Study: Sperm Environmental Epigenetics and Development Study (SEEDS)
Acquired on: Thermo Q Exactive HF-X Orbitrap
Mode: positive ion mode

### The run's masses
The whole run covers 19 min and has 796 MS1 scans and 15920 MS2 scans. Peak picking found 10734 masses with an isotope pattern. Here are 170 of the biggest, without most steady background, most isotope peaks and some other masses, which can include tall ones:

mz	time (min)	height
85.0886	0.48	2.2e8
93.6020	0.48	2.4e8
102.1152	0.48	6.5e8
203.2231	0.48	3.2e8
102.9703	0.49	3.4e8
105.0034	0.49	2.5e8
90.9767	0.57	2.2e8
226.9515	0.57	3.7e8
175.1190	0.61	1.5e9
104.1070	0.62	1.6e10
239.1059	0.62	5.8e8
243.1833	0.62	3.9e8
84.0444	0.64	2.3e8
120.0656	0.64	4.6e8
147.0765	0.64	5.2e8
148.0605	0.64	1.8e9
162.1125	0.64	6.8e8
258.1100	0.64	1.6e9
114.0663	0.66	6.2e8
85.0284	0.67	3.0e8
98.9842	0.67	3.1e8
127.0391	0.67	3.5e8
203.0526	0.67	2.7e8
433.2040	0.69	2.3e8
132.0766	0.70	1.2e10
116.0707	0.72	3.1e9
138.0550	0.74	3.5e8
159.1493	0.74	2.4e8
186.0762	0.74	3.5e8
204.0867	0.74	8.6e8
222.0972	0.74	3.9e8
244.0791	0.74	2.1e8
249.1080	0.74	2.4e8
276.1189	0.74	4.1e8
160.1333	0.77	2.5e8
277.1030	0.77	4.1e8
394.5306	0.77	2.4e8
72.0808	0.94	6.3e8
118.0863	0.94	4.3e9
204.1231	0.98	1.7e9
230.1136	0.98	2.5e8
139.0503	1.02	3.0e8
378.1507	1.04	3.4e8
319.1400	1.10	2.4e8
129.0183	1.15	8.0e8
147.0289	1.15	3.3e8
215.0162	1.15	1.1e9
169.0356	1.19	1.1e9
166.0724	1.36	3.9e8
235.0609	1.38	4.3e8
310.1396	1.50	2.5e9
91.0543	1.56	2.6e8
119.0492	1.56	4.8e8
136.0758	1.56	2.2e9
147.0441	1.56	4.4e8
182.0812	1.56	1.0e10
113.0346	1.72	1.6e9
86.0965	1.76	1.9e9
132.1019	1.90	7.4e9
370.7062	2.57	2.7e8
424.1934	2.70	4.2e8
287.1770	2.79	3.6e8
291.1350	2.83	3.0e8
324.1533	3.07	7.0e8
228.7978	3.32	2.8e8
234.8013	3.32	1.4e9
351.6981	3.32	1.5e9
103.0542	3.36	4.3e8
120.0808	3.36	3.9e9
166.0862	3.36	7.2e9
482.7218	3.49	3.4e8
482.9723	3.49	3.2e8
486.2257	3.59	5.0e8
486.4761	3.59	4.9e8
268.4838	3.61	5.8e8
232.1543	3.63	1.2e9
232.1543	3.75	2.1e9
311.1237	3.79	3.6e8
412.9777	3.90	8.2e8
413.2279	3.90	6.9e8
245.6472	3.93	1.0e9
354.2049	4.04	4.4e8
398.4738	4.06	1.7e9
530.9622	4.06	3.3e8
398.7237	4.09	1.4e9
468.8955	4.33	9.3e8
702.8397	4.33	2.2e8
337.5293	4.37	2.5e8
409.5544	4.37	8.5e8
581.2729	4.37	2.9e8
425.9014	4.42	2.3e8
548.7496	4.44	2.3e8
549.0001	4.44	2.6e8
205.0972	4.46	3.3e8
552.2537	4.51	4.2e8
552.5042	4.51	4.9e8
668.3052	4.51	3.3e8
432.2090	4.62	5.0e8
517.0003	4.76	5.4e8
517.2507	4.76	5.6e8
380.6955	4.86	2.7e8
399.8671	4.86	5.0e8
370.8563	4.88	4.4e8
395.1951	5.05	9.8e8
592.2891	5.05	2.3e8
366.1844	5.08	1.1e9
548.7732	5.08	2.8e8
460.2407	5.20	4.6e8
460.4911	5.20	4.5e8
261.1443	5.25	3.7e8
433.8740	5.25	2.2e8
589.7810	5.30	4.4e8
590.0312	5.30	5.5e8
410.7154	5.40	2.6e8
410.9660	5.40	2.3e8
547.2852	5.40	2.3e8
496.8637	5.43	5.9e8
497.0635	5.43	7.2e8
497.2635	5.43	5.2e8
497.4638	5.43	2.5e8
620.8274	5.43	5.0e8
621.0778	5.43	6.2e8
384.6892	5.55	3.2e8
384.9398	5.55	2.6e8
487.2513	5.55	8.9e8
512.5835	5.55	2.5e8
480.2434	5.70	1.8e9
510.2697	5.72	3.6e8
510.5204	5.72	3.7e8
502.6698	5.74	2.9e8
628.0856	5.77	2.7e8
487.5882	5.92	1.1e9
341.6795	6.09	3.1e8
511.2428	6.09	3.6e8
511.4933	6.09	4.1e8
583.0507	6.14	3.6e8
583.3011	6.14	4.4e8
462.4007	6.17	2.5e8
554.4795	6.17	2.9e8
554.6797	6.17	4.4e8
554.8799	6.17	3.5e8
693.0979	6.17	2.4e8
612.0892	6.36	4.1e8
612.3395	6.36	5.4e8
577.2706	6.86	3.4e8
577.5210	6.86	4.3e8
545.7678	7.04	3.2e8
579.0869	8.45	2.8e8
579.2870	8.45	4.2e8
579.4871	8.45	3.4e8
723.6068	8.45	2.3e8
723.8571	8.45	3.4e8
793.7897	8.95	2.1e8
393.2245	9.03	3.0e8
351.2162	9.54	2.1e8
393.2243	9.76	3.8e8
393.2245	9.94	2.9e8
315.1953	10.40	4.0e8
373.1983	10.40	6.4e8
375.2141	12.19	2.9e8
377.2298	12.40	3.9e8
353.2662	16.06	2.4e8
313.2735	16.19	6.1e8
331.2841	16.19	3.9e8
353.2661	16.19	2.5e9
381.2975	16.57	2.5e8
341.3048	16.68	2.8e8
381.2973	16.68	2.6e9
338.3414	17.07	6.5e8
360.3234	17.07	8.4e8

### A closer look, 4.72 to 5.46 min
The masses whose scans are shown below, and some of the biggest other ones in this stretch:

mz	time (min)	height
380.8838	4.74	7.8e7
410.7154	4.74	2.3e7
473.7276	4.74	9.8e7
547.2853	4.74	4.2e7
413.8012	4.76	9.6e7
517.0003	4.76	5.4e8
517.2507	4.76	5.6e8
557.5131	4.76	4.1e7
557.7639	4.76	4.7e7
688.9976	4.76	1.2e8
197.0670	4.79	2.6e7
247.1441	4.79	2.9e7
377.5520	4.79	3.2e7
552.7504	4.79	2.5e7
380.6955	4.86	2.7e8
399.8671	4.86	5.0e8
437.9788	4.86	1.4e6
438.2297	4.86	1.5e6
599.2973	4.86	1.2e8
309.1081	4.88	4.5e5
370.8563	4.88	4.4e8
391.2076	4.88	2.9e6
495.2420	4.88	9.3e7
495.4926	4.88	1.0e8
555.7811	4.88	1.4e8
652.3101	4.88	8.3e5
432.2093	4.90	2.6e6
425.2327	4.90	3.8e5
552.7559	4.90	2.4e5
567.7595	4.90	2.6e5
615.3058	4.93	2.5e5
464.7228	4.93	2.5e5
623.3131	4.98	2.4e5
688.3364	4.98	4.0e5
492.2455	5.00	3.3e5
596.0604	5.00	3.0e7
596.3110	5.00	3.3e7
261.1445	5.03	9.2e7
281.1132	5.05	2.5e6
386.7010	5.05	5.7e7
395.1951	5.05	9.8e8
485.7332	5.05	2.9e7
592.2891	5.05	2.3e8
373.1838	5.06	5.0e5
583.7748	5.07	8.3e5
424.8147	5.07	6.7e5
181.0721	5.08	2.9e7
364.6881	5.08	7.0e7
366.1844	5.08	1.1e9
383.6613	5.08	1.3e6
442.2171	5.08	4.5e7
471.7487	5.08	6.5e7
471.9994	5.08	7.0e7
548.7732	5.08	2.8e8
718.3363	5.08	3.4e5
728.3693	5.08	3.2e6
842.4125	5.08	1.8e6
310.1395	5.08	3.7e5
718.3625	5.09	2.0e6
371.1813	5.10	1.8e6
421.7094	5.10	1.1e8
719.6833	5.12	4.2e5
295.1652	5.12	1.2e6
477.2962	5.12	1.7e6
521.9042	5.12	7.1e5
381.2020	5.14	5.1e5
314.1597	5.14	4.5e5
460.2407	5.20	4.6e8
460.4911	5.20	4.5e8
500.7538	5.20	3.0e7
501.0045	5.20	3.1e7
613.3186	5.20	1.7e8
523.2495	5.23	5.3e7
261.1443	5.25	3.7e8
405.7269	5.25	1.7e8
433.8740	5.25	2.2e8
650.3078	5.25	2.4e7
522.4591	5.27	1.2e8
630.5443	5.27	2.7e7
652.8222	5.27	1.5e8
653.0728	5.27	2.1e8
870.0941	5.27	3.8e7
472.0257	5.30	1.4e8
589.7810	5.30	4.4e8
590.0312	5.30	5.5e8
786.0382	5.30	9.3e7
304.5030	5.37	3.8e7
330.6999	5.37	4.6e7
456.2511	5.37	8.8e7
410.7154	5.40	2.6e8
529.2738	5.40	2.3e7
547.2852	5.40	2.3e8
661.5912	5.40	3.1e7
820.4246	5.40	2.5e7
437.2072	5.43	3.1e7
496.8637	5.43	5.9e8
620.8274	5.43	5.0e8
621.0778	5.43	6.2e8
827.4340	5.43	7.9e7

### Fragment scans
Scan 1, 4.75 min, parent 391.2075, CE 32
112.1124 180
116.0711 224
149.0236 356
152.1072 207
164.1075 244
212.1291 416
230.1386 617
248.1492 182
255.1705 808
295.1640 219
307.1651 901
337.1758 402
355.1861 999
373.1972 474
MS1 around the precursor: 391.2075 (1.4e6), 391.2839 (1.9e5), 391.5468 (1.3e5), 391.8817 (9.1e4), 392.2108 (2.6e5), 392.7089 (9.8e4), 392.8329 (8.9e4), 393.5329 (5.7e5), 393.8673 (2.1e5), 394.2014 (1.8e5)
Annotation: C17H31N2O8+; most likely C17H30N2O8 as [M+H]+. No structure assigned. (p = 0.90). Class: Carboxylic acids and derivatives.
Assigned peaks:
- 112.1124 = C7H14N+
- 116.0711 = C5H10NO2+
- 149.0236 = C8H5O3+
- 152.1072 = C9H14NO+
- 164.1075 = C10H14NO+
- 212.1291 = C11H18NO3+
- 230.1386 = C11H20NO4+
- 248.1492 = C11H22NO5+
- 255.1705 = C13H23N2O3+
- 307.1651 = C16H23N2O4+
- 337.1758 = C17H25N2O5+
- 355.1861 = C17H27N2O6+
- 373.1972 = C17H29N2O7+
Structure candidates for C17H30N2O8 [M+H]+, most likely first:
- CC(C)CC(NCC(=O)C(O)C(O)C(O)CO)C(=O)N1CCCC1C(=O)O (in silico) (0.15)
- other (0.85)

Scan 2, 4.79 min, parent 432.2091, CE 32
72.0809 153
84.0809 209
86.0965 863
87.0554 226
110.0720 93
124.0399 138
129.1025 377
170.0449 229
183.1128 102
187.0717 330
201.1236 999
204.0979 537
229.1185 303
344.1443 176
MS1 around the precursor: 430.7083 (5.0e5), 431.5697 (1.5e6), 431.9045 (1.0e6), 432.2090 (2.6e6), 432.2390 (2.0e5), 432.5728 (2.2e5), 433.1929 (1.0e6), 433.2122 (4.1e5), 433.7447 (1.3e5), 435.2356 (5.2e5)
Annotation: C17H30N5O8+; most likely C17H29N5O8 as [M+H]+. No structure assigned. (p = 0.98). Class: Polypeptides.
Assigned peaks:
- 72.0809 = C4H10N+
- 84.0809 = C5H10N+
- 86.0965 = C5H12N+
- 87.0554 = C3H7N2O+
- 110.0720 = C5H8N3+
- 124.0399 = C6H6NO2+
- 129.1025 = C6H13N2O+
- 170.0449 = C7H8NO4+
- 183.1128 = C9H15N2O2+
- 187.0717 = C7H11N2O4+
- 201.1236 = C9H17N2O3+
- 204.0979 = C7H14N3O4+
- 229.1185 = C10H17N2O4+

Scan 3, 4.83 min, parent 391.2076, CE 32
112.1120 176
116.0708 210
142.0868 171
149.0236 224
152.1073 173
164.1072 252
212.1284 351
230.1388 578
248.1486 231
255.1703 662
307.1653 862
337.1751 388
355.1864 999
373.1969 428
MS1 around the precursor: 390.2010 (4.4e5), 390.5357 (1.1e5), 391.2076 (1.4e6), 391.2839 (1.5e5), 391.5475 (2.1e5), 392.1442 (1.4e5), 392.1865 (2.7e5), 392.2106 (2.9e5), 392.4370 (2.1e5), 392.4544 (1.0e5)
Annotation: C17H31N2O8+; most likely C17H30N2O8 as [M+H]+. No structure assigned. (p = 0.93). Class: Carboxylic acids and derivatives.
Assigned peaks:
- 112.1120 = C7H14N+
- 116.0708 = C5H10NO2+
- 142.0868 = C7H12NO2+
- 149.0236 = C8H5O3+
- 152.1073 = C9H14NO+
- 164.1072 = C10H14NO+
- 212.1284 = C11H18NO3+
- 230.1388 = C11H20NO4+
- 248.1486 = C11H22NO5+
- 255.1703 = C13H23N2O3+
- 307.1653 = C16H23N2O4+
- 337.1751 = C17H25N2O5+
- 355.1864 = C17H27N2O6+
- 373.1969 = C17H29N2O7+
Structure candidates for C17H30N2O8 [M+H]+, most likely first:
- CC(C)CC(NCC(=O)C(O)C(O)C(O)CO)C(=O)N1CCCC1C(=O)O (in silico) (0.15)
- other (0.85)

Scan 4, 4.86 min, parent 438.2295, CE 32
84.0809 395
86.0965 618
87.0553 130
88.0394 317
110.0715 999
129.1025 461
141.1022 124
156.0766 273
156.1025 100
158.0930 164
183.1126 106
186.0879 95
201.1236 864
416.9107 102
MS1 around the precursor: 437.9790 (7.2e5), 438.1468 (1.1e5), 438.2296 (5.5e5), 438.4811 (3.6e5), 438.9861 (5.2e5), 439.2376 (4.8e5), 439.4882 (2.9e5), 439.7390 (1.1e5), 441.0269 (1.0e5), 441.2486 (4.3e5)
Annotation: Low-mass fragments fit 156.1025 C8H14NO2+, 156.0766 C6H10N3O2+, 141.1022 C7H13N2O+, 129.1025 C6H13N2O+, 110.0715 C5H8N3+, 88.0394 C3H6NO2+, 87.0553 C3H7N2O+, 86.0965 C5H12N+, 84.0809 C5H10N+. Often a marker: 110.0715 (histidine immonium), 86.0965 (leucine or isoleucine immonium), 84.0809 (lysine or pipecolate immonium); isomers are possible. The spectrum may be mixed.

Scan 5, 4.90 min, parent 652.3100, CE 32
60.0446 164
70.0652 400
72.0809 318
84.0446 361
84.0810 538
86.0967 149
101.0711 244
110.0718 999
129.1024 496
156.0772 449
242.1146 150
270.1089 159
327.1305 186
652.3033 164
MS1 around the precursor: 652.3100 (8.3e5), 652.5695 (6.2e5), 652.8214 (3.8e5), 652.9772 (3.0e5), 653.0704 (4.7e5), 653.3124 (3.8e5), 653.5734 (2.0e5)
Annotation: Low-mass fragments fit 156.0772 C6H10N3O2+, 129.1024 C6H13N2O+, 101.0711 C4H9N2O+, 86.0967 C5H12N+, 84.0810 C5H10N+, 84.0446 C4H6NO+, 72.0809 C4H10N+, 70.0652 C4H8N+, 60.0446 C2H6NO+. Often a marker: 84.0810 (lysine or pipecolate immonium), 84.0446 (glutamate or glutamine fragment), 70.0652 (proline immonium); isomers are possible. The spectrum may be mixed.

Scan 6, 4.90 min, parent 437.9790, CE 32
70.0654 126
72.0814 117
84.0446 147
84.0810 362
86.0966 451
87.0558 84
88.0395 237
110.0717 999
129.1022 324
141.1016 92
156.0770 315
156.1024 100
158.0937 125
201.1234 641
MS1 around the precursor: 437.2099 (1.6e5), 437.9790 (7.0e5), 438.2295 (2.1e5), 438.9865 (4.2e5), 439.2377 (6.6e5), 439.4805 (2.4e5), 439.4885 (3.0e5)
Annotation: Low-mass fragments fit 156.1024 C8H14NO2+, 156.0770 C6H10N3O2+, 129.1022 C6H13N2O+, 110.0717 C5H8N3+, 88.0395 C3H6NO2+, 87.0558 C3H7N2O+, 86.0966 C5H12N+, 84.0810 C5H10N+, 84.0446 C4H6NO+, 72.0814 C4H10N+, 70.0654 C4H8N+. Often a marker: 110.0717 (histidine immonium), 86.0966 (leucine or isoleucine immonium), 84.0810 (lysine or pipecolate immonium); isomers are possible.

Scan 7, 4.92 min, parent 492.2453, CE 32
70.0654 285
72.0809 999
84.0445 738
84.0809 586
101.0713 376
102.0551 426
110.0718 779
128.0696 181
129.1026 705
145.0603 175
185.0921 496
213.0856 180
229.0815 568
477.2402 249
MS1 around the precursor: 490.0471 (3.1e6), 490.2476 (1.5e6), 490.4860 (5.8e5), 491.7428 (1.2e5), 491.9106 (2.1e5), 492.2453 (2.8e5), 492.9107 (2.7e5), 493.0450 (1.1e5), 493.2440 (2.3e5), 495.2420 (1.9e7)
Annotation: Low-mass fragments fit 145.0603 C5H9N2O3+, 129.1026 C6H13N2O+, 110.0718 C5H8N3+, 102.0551 C4H8NO2+, 101.0713 C4H9N2O+, 84.0809 C5H10N+, 84.0445 C4H6NO+, 72.0809 C4H10N+, 70.0654 C4H8N+. Often a marker: 110.0718 (histidine immonium), 84.0809 (lysine or pipecolate immonium), 84.0445 (glutamate or glutamine fragment); isomers are possible. The spectrum may be mixed.

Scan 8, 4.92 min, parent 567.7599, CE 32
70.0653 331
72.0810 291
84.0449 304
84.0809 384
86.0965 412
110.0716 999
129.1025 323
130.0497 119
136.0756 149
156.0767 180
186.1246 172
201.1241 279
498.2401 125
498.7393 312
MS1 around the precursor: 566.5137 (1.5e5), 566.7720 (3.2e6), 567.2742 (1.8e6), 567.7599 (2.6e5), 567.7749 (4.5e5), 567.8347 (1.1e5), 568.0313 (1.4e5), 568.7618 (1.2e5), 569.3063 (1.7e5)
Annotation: Low-mass fragments fit 156.0767 C6H10N3O2+, 136.0756 C8H10NO+, 130.0497 C5H8NO3+, 129.1025 C6H13N2O+, 110.0716 C5H8N3+, 86.0965 C5H12N+, 84.0809 C5H10N+, 84.0449 C4H6NO+, 72.0810 C4H10N+, 70.0653 C4H8N+. Often a marker: 110.0716 (histidine immonium), 86.0965 (leucine or isoleucine immonium), 84.0809 (lysine or pipecolate immonium); isomers are possible. The spectrum may be mixed.

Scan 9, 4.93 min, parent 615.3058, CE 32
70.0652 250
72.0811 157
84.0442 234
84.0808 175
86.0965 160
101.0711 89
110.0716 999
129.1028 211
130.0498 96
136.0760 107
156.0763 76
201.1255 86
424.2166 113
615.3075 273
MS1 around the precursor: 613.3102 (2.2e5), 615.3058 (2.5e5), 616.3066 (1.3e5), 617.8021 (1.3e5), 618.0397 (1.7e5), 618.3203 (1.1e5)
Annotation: Low-mass fragments fit 136.0760 C8H10NO+, 130.0498 C5H8NO3+, 129.1028 C6H13N2O+, 110.0716 C5H8N3+, 101.0711 C4H9N2O+, 86.0965 C5H12N+, 84.0808 C5H10N+, 84.0442 C4H6NO+, 72.0811 C4H10N+, 70.0652 C4H8N+. Often a marker: 110.0716 (histidine immonium), 86.0965 (leucine or isoleucine immonium), 84.0808 (lysine or pipecolate immonium); isomers are possible.

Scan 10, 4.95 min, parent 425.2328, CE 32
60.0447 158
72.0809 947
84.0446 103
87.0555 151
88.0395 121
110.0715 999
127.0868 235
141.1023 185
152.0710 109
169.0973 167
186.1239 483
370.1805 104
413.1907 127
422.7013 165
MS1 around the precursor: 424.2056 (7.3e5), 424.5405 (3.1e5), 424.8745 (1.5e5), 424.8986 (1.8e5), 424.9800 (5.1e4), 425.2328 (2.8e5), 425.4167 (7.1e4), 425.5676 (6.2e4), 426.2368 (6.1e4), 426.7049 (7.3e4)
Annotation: Ion formula probably C26H33O5+. This spectrum alone may not be enough to confirm it. Some main peaks are unassigned, so the spectrum may be mixed. The spectrum may be mixed.

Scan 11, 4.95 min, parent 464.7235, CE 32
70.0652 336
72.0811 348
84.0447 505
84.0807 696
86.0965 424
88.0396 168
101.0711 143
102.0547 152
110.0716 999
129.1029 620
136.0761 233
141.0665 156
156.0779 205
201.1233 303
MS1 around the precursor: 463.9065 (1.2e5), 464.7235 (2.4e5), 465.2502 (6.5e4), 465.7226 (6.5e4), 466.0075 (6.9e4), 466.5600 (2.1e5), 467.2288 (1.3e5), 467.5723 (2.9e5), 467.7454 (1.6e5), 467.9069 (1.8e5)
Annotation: Low-mass fragments fit 141.0665 C6H9N2O2+, 136.0761 C8H10NO+, 129.1029 C6H13N2O+, 110.0716 C5H8N3+, 102.0547 C4H8NO2+, 101.0711 C4H9N2O+, 88.0396 C3H6NO2+, 86.0965 C5H12N+, 84.0807 C5H10N+, 84.0447 C4H6NO+, 72.0811 C4H10N+, 70.0652 C4H8N+. Often a marker: 136.0761 (tyrosine immonium), 110.0716 (histidine immonium), 86.0965 (leucine or isoleucine immonium); isomers are possible.

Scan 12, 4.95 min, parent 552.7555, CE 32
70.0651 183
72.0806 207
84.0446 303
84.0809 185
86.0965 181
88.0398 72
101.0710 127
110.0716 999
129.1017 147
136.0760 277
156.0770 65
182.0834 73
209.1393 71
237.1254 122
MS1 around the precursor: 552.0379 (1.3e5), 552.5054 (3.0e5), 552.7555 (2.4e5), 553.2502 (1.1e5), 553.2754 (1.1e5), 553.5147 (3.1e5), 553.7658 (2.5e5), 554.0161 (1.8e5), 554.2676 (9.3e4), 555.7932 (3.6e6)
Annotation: Low-mass fragments fit 156.0770 C6H10N3O2+, 136.0760 C8H10NO+, 110.0716 C5H8N3+, 101.0710 C4H9N2O+, 88.0398 C3H6NO2+, 86.0965 C5H12N+, 84.0809 C5H10N+, 84.0446 C4H6NO+, 72.0806 C4H10N+, 70.0651 C4H8N+. Often a marker: 136.0760 (tyrosine immonium), 110.0716 (histidine immonium), 86.0965 (leucine or isoleucine immonium); isomers are possible. The spectrum may be mixed.

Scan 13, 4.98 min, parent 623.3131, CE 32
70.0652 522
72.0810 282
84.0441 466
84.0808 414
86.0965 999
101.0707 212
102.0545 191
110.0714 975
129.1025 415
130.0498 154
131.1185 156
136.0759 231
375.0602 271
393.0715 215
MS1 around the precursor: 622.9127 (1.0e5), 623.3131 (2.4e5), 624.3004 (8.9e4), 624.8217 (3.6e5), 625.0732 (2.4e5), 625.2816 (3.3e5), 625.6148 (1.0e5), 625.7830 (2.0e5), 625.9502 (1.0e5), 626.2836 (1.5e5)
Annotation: Low-mass fragments fit 136.0759 C8H10NO+, 131.1185 C6H15N2O+, 130.0498 C5H8NO3+, 129.1025 C6H13N2O+, 110.0714 C5H8N3+, 102.0545 C4H8NO2+, 101.0707 C4H9N2O+, 86.0965 C5H12N+, 84.0808 C5H10N+, 84.0441 C4H6NO+, 72.0810 C4H10N+, 70.0652 C4H8N+. Often a marker: 136.0759 (tyrosine immonium), 110.0714 (histidine immonium), 86.0965 (leucine or isoleucine immonium); isomers are possible.

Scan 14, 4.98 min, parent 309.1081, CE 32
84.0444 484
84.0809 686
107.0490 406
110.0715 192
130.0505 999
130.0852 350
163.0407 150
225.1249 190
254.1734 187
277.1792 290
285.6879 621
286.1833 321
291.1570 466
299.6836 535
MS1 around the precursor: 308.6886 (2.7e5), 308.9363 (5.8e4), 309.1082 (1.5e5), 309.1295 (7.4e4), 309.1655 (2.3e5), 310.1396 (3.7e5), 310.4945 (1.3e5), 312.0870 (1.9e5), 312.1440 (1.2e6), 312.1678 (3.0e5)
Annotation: Ion formula probably C14H17N2O6+. The spectrum may be mixed.

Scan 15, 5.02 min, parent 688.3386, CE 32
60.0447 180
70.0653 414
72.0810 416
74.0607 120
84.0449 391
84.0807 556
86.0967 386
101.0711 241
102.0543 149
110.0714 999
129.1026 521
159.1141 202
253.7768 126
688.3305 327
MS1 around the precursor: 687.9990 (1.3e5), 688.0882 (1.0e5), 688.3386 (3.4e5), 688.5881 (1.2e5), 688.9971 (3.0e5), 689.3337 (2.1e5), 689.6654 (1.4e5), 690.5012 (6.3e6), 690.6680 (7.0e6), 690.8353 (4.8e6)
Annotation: Ranked ion formulas (unconfirmed): C42H46N3O6+ 0.12. Low-mass fragments fit 129.1026 C6H13N2O+, 110.0714 C5H8N3+, 101.0711 C4H9N2O+, 86.0967 C5H12N+, 84.0807 C5H10N+, 84.0449 C4H6NO+, 74.0607 C3H8NO+, 72.0810 C4H10N+, 70.0653 C4H8N+, 60.0447 C2H6NO+. Often a marker: 110.0714 (histidine immonium), 86.0967 (leucine or isoleucine immonium), 84.0807 (lysine or pipecolate immonium); isomers are possible. The spectrum may be mixed.

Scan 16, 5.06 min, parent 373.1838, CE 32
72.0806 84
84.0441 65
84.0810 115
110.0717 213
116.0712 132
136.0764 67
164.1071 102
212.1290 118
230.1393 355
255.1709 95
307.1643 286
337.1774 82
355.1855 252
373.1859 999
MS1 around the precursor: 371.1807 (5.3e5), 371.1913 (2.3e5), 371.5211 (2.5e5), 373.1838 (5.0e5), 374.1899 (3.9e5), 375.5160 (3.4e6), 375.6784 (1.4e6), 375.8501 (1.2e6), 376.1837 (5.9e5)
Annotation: Low-mass fragments fit 164.1071 C10H14NO+, 136.0764 C8H10NO+, 116.0712 C5H10NO2+, 110.0717 C5H8N3+, 84.0810 C5H10N+, 84.0441 C4H6NO+, 72.0806 C4H10N+. Often a marker: 136.0764 (tyrosine immonium), 110.0717 (histidine immonium), 84.0810 (lysine or pipecolate immonium); isomers are possible.

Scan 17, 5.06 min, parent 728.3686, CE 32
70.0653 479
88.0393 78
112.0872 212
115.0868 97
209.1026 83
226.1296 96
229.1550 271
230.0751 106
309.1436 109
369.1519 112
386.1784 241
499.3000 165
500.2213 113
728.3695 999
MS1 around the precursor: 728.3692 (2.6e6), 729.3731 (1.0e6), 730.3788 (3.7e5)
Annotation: Low-mass fragments fit 115.0868 C5H11N2O+, 112.0872 C5H10N3+, 88.0393 C3H6NO2+, 70.0653 C4H8N+. Often a marker: 70.0653 (proline immonium); isomers are possible.

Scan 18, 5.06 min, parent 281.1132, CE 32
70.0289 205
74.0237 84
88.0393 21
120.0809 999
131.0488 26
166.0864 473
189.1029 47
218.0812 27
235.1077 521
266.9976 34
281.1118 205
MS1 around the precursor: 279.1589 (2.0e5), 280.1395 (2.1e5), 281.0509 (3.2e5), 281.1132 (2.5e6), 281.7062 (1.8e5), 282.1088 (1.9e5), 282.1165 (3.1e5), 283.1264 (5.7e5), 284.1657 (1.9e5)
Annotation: Tentatively beta-aspartyl-phenylalanine, NC(CC(=O)NC(Cc1ccccc1)C(=O)O)C(=O)O (C13H16N2O5, [M+H]+). (p = 0.62).
Assigned peaks:
- 70.0289 = C3H4NO+
- 74.0237 = C2H4NO2+
- 120.0809 = C8H10N+
- 166.0864 = C9H12NO2+
- 189.1029 = C11H13N2O+
- 235.1077 = C12H15N2O3+
- 281.1118 = C13H17N2O5+ (precursor)
Structure candidates for C13H16N2O5 [M+H]+, most likely first:
- beta-aspartyl-phenylalanine, NC(CC(=O)NC(Cc1ccccc1)C(=O)O)C(=O)O (0.62)
- Asp-Phe, NC(CC(=O)O)C(=O)NC(Cc1ccccc1)C(=O)O (0.05)
- other (0.33)

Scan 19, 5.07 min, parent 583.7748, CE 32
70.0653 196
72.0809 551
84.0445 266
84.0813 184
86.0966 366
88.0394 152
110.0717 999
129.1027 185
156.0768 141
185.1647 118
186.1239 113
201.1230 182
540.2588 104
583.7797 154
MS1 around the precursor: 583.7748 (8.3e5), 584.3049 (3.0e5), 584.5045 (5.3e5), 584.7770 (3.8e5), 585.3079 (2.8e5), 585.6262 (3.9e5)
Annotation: Low-mass fragments fit 156.0768 C6H10N3O2+, 129.1027 C6H13N2O+, 110.0717 C5H8N3+, 88.0394 C3H6NO2+, 86.0966 C5H12N+, 84.0813 C5H10N+, 84.0445 C4H6NO+, 72.0809 C4H10N+, 70.0653 C4H8N+. Often a marker: 110.0717 (histidine immonium), 86.0966 (leucine or isoleucine immonium), 84.0813 (lysine or pipecolate immonium); isomers are possible.

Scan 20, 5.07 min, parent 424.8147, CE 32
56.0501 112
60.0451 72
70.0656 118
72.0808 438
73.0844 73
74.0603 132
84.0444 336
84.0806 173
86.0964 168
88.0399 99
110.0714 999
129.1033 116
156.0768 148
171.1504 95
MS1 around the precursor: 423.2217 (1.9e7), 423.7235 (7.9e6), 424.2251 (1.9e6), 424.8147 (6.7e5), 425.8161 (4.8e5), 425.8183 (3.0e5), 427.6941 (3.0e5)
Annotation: Low-mass fragments fit 156.0768 C6H10N3O2+, 110.0714 C5H8N3+, 88.0399 C3H6NO2+, 86.0964 C5H12N+, 84.0806 C5H10N+, 84.0444 C4H6NO+, 74.0603 C3H8NO+, 72.0808 C4H10N+, 70.0656 C4H8N+, 56.0501 C3H6N+. Often a marker: 110.0714 (histidine immonium), 86.0964 (leucine or isoleucine immonium), 84.0806 (lysine or pipecolate immonium); isomers are possible. The spectrum may be mixed.

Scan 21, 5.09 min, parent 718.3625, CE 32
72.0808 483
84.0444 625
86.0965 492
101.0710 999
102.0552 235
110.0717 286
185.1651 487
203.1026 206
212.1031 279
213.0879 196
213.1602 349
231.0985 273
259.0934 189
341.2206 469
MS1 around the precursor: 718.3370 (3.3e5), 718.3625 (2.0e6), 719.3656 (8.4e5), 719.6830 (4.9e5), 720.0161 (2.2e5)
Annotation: C30H52N7O13+; most likely C30H51N7O13 as [M+H]+. No structure assigned. (p = 0.99). Class: Carboxylic acids and derivatives.
Assigned peaks:
- 72.0808 = C4H10N+
- 84.0444 = C4H6NO+
- 86.0965 = C5H12N+
- 101.0710 = C4H9N2O+
- 102.0552 = C4H8NO2+
- 110.0717 = C5H8N3+
- 185.1651 = C10H21N2O+
- 203.1026 = C8H15N2O4+
- 212.1031 = C9H14N3O3+
- 213.1602 = C11H21N2O2+

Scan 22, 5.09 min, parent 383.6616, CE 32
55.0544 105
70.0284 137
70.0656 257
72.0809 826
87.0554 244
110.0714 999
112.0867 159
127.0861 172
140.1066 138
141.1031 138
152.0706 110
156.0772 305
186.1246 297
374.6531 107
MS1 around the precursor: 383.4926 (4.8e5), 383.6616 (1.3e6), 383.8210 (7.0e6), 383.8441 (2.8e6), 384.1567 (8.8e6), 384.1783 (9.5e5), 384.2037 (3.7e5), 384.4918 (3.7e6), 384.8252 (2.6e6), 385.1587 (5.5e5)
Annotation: Low-mass fragments fit 156.0772 C6H10N3O2+, 152.0706 C8H10NO2+, 112.0867 C5H10N3+, 110.0714 C5H8N3+, 87.0554 C3H7N2O+, 72.0809 C4H10N+, 70.0656 C4H8N+, 70.0284 C3H4NO+, 55.0544 C4H7+. Often a marker: 110.0714 (histidine immonium), 70.0656 (proline immonium); isomers are possible. The spectrum may be mixed.

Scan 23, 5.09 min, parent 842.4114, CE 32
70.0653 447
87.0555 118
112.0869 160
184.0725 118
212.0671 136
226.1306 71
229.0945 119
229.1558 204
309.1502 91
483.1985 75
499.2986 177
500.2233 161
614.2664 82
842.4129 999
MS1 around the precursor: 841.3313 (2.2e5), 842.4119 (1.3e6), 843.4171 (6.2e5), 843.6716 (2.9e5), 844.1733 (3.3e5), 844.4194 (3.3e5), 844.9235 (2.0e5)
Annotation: Low-mass fragments fit 112.0869 C5H10N3+, 87.0555 C3H7N2O+, 70.0653 C4H8N+. Often a marker: 70.0653 (proline immonium); isomers are possible.

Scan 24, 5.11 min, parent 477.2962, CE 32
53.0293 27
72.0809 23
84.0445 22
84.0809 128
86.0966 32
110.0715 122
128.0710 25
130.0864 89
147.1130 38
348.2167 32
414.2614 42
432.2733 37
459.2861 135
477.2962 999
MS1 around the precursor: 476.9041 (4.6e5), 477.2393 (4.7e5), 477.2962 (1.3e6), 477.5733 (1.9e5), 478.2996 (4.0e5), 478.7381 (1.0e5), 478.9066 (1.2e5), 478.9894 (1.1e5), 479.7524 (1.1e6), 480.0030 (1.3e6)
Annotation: Ion formula probably C26H41N2O6+. (p = 0.57).
Assigned peaks:
- 72.0809 = C4H10N+
- 84.0445 = C4H6NO+
- 84.0809 = C5H10N+
- 86.0966 = C5H12N+
- 128.0710 = C6H10NO2+
- 130.0864 = C6H12NO2+
- 147.1130 = C6H15N2O2+
- 348.2167 = C20H30NO4+
- 432.2733 = C25H38NO5+
- 459.2861 = C26H39N2O5+
- 477.2962 = C26H41N2O6+ (precursor)

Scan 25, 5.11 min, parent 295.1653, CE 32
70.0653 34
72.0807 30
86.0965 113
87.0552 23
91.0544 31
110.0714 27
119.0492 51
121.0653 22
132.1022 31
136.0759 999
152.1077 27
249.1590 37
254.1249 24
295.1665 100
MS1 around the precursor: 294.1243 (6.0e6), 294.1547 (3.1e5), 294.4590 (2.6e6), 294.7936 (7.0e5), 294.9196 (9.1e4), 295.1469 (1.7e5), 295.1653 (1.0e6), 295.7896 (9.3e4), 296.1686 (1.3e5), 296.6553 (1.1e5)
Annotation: [M+H]+ of C15H22N2O4: H-Tyr-Leu-OH, CC(C)CC(NC(=O)C(N)Cc1ccc(O)cc1)C(=O)O, or an isomer much like it. (p = 0.91). Class: Carboxylic acids and derivatives.
Assigned peaks:
- 86.0965 = C5H12N+
- 119.0492 = C8H7O+
- 136.0759 = C8H10NO+
- 295.1665 = C15H23N2O4+ (precursor)
Structure candidates for C15H22N2O4 [M+H]+, most likely first:
- H-Tyr-Leu-OH, CC(C)CC(NC(=O)C(N)Cc1ccc(O)cc1)C(=O)O (0.39)
- H-Tyr-Ile-OH, CCC(C)C(NC(=O)C(N)Cc1ccc(O)cc1)C(=O)O (0.09)
- other (0.52)

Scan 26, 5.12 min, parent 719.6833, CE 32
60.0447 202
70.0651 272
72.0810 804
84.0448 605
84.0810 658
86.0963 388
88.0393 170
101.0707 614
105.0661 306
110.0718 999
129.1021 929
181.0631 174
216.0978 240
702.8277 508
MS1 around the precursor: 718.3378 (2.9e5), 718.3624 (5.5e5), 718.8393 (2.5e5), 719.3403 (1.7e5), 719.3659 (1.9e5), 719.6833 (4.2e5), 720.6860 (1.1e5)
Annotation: Low-mass fragments fit 129.1021 C6H13N2O+, 110.0718 C5H8N3+, 105.0661 C3H9N2O2+, 101.0707 C4H9N2O+, 88.0393 C3H6NO2+, 86.0963 C5H12N+, 84.0810 C5H10N+, 84.0448 C4H6NO+, 72.0810 C4H10N+, 70.0651 C4H8N+, 60.0447 C2H6NO+. Often a marker: 110.0718 (histidine immonium), 86.0963 (leucine or isoleucine immonium), 84.0810 (lysine or pipecolate immonium); isomers are possible.

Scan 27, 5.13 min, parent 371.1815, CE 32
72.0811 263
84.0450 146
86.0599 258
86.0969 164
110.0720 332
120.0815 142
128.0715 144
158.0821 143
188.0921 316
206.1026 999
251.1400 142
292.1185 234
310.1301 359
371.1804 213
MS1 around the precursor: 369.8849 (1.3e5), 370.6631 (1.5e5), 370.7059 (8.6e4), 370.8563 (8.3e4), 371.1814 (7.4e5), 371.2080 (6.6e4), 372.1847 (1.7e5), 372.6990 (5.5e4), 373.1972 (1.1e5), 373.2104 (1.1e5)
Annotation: Low-mass fragments fit 120.0815 C8H10N+, 86.0969 C5H12N+, 86.0599 C4H8NO+, 84.0450 C4H6NO+, 72.0811 C4H10N+. Often a marker: 86.0969 (leucine or isoleucine immonium); isomers are possible.

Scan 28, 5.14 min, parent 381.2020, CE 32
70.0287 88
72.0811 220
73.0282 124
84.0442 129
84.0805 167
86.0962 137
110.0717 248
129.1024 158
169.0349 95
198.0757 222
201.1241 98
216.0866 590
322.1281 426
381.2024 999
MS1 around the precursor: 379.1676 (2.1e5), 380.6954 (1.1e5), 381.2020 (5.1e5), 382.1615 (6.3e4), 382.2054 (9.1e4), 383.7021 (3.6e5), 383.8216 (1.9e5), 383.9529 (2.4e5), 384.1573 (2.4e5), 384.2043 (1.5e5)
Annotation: Precursor loses C3H9N to 322.1281. Low-mass fragments fit 129.1024 C6H13N2O+, 110.0717 C5H8N3+, 86.0962 C5H12N+, 84.0805 C5H10N+, 84.0442 C4H6NO+, 73.0282 C3H5O2+, 72.0811 C4H10N+, 70.0287 C3H4NO+. Often a marker: 110.0717 (histidine immonium), 86.0962 (leucine or isoleucine immonium), 84.0805 (lysine or pipecolate immonium); isomers are possible.

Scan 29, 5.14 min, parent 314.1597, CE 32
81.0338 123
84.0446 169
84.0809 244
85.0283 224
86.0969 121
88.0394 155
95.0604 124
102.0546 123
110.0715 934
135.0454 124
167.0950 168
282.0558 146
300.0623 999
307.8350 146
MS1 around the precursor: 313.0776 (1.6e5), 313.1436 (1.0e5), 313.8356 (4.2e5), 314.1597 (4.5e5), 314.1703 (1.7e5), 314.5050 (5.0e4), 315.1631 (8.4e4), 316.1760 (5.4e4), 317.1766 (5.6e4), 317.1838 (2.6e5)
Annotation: Low-mass fragments fit 110.0715 C5H8N3+, 102.0546 C4H8NO2+, 95.0604 C5H7N2+, 88.0394 C3H6NO2+, 86.0969 C5H12N+, 85.0283 C4H5O2+, 84.0809 C5H10N+, 84.0446 C4H6NO+, 81.0338 C5H5O+. Often a marker: 110.0715 (histidine immonium), 84.0809 (lysine or pipecolate immonium), 84.0446 (glutamate or glutamine fragment); isomers are possible. The spectrum may be mixed.

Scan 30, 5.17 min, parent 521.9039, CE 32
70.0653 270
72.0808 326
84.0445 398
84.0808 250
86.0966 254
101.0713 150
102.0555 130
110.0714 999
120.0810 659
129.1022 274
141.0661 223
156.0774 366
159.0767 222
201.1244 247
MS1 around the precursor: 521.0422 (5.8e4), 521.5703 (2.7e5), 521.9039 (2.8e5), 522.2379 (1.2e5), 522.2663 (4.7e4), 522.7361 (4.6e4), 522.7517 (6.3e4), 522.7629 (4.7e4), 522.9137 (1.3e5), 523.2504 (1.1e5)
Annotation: Low-mass fragments fit 159.0767 C6H11N2O3+, 141.0661 C6H9N2O2+, 129.1022 C6H13N2O+, 120.0810 C8H10N+, 110.0714 C5H8N3+, 102.0555 C4H8NO2+, 101.0713 C4H9N2O+, 86.0966 C5H12N+, 84.0808 C5H10N+, 84.0445 C4H6NO+, 72.0808 C4H10N+, 70.0653 C4H8N+. Often a marker: 120.0810 (phenylalanine immonium), 110.0714 (histidine immonium), 86.0966 (leucine or isoleucine immonium); isomers are possible. The spectrum may be mixed.

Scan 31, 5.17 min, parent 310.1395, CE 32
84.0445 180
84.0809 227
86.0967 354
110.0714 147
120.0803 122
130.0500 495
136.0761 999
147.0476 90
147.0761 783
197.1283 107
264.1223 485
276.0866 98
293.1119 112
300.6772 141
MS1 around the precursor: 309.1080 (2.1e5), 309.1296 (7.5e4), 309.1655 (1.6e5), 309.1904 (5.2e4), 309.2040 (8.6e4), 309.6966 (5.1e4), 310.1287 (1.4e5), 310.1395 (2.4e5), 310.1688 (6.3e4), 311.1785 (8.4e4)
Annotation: Likely tyrosylglutamine, NC(=O)CCC(NC(=O)C(N)Cc1ccc(O)cc1)C(=O)O or a close isomer (C14H19N3O5, [M+H]+). (p = 0.72) Class: Carboxylic acids and derivatives. The spectrum may be mixed.
Assigned peaks:
- 84.0445 = C4H6NO+
- 84.0809 = C5H10N+
- 86.0967 = C5H12N+
- 110.0714 = C5H8N3+
- 120.0803 = C8H10N+
- 130.0500 = C5H8NO3+
- 136.0761 = C8H10NO+
- 147.0761 = C5H11N2O3+
- 197.1283 = C10H17N2O2+

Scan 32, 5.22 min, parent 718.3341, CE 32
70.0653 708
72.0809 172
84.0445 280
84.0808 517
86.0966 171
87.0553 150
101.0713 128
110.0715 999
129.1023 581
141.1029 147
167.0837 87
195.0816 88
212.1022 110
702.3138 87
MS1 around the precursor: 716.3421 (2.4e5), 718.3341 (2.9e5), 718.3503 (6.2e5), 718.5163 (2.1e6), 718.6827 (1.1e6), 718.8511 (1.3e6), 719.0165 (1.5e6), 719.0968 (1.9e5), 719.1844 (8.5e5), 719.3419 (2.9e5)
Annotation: Low-mass fragments fit 141.1029 C7H13N2O+, 129.1023 C6H13N2O+, 110.0715 C5H8N3+, 101.0713 C4H9N2O+, 87.0553 C3H7N2O+, 86.0966 C5H12N+, 84.0808 C5H10N+, 84.0445 C4H6NO+, 72.0809 C4H10N+, 70.0653 C4H8N+. Often a marker: 110.0715 (histidine immonium), 86.0966 (leucine or isoleucine immonium), 84.0808 (lysine or pipecolate immonium); isomers are possible. The spectrum may be mixed.

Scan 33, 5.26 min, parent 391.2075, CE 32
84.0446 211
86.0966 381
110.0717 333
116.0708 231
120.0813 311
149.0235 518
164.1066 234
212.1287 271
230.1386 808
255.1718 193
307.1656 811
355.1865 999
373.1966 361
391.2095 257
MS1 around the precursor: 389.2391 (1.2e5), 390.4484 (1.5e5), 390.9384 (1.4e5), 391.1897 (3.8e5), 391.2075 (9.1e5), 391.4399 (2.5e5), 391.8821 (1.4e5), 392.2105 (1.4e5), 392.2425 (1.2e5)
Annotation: C17H31N2O8+; most likely C17H30N2O8 as [M+H]+. No structure assigned. (p = 0.92). Class: Carboxylic acids and derivatives.
Assigned peaks:
- 84.0446 = C4H6NO+
- 86.0966 = C5H12N+
- 116.0708 = C5H10NO2+
- 120.0813 = C8H10N+
- 149.0235 = C8H5O3+
- 164.1066 = C10H14NO+
- 212.1287 = C11H18NO3+
- 230.1386 = C11H20NO4+
- 307.1656 = C16H23N2O4+
- 355.1865 = C17H27N2O6+
- 373.1966 = C17H29N2O7+
- 391.2095 = C17H31N2O8+ (precursor)
Structure candidates for C17H30N2O8 [M+H]+, most likely first:
- CC(C)CC(NCC(=O)C(O)C(O)C(O)CO)C(=O)N1CCCC1C(=O)O (in silico) (0.15)
- other (0.85)

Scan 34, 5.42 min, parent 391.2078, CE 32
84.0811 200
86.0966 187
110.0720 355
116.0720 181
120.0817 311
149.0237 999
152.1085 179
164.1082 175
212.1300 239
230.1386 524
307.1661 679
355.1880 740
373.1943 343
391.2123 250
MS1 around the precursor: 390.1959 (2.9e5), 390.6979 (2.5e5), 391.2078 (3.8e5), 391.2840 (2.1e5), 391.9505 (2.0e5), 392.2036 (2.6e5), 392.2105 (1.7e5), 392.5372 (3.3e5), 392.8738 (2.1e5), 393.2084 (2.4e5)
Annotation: Precursor loses 2 H2O to 355.1880. Low-mass fragments fit 86.0966 C5H12N+, 84.0811 C5H10N+. Often a marker: 86.0966 (leucine or isoleucine immonium), 84.0811 (lysine or pipecolate immonium); isomers are possible. The spectrum may be mixed.

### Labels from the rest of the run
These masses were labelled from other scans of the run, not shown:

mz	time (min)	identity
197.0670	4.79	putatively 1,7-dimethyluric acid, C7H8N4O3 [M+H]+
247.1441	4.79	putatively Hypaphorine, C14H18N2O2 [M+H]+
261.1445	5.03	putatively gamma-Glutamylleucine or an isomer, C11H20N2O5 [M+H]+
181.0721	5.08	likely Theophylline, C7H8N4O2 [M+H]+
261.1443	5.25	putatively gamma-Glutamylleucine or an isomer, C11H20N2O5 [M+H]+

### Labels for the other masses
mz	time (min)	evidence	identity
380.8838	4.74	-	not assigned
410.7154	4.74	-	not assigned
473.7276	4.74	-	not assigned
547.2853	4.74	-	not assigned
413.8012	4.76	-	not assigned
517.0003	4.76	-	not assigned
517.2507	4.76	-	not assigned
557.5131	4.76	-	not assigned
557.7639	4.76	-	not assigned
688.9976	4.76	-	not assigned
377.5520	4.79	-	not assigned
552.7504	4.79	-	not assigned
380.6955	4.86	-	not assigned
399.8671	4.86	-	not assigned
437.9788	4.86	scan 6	not assigned
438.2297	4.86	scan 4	not assigned
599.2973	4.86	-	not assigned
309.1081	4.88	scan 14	tentatively C14H17N2O6+ (the spectrum may be mixed)
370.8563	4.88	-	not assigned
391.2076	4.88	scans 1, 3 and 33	probably C17H30N2O8 [M+H]+
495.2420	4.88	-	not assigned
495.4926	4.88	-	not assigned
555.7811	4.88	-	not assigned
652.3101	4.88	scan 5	not assigned
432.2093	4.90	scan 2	probably C17H29N5O8 [M+H]+
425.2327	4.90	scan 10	tentatively C26H33O5+ (the spectrum may be mixed)
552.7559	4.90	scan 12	not assigned
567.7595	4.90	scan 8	not assigned
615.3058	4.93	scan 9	not assigned
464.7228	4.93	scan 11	not assigned
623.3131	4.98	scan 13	not assigned
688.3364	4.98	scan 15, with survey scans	probably an isotope peak of 687.3370
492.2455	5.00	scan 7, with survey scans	probably an isotope peak of 491.9112
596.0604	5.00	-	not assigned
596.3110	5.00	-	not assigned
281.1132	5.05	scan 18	tentatively beta-aspartyl-phenylalanine, C13H16N2O5 [M+H]+
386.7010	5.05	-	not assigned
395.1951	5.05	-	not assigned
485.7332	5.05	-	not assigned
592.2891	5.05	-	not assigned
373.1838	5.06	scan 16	not assigned
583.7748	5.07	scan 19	not assigned
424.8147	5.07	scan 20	not assigned
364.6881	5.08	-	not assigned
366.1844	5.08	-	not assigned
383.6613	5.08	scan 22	not assigned
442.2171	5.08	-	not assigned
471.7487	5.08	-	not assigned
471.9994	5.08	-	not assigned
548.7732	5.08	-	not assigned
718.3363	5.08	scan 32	not assigned
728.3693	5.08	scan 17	not assigned
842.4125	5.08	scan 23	not assigned
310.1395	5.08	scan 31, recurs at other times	likely tyrosylglutamine or an isomer, C14H19N3O5 [M+H]+ (the spectrum may be mixed) (perhaps background, or a peak's tail)
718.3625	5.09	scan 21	probably C30H51N7O13 [M+H]+
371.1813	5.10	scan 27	not assigned
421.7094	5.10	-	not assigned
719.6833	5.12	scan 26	not assigned
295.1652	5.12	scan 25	H-Tyr-Leu-OH or an isomer, C15H22N2O4 [M+H]+
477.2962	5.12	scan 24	tentatively C26H41N2O6+
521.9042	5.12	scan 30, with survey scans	probably an isotope peak of 521.5698
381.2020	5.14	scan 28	not assigned
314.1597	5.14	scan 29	not assigned
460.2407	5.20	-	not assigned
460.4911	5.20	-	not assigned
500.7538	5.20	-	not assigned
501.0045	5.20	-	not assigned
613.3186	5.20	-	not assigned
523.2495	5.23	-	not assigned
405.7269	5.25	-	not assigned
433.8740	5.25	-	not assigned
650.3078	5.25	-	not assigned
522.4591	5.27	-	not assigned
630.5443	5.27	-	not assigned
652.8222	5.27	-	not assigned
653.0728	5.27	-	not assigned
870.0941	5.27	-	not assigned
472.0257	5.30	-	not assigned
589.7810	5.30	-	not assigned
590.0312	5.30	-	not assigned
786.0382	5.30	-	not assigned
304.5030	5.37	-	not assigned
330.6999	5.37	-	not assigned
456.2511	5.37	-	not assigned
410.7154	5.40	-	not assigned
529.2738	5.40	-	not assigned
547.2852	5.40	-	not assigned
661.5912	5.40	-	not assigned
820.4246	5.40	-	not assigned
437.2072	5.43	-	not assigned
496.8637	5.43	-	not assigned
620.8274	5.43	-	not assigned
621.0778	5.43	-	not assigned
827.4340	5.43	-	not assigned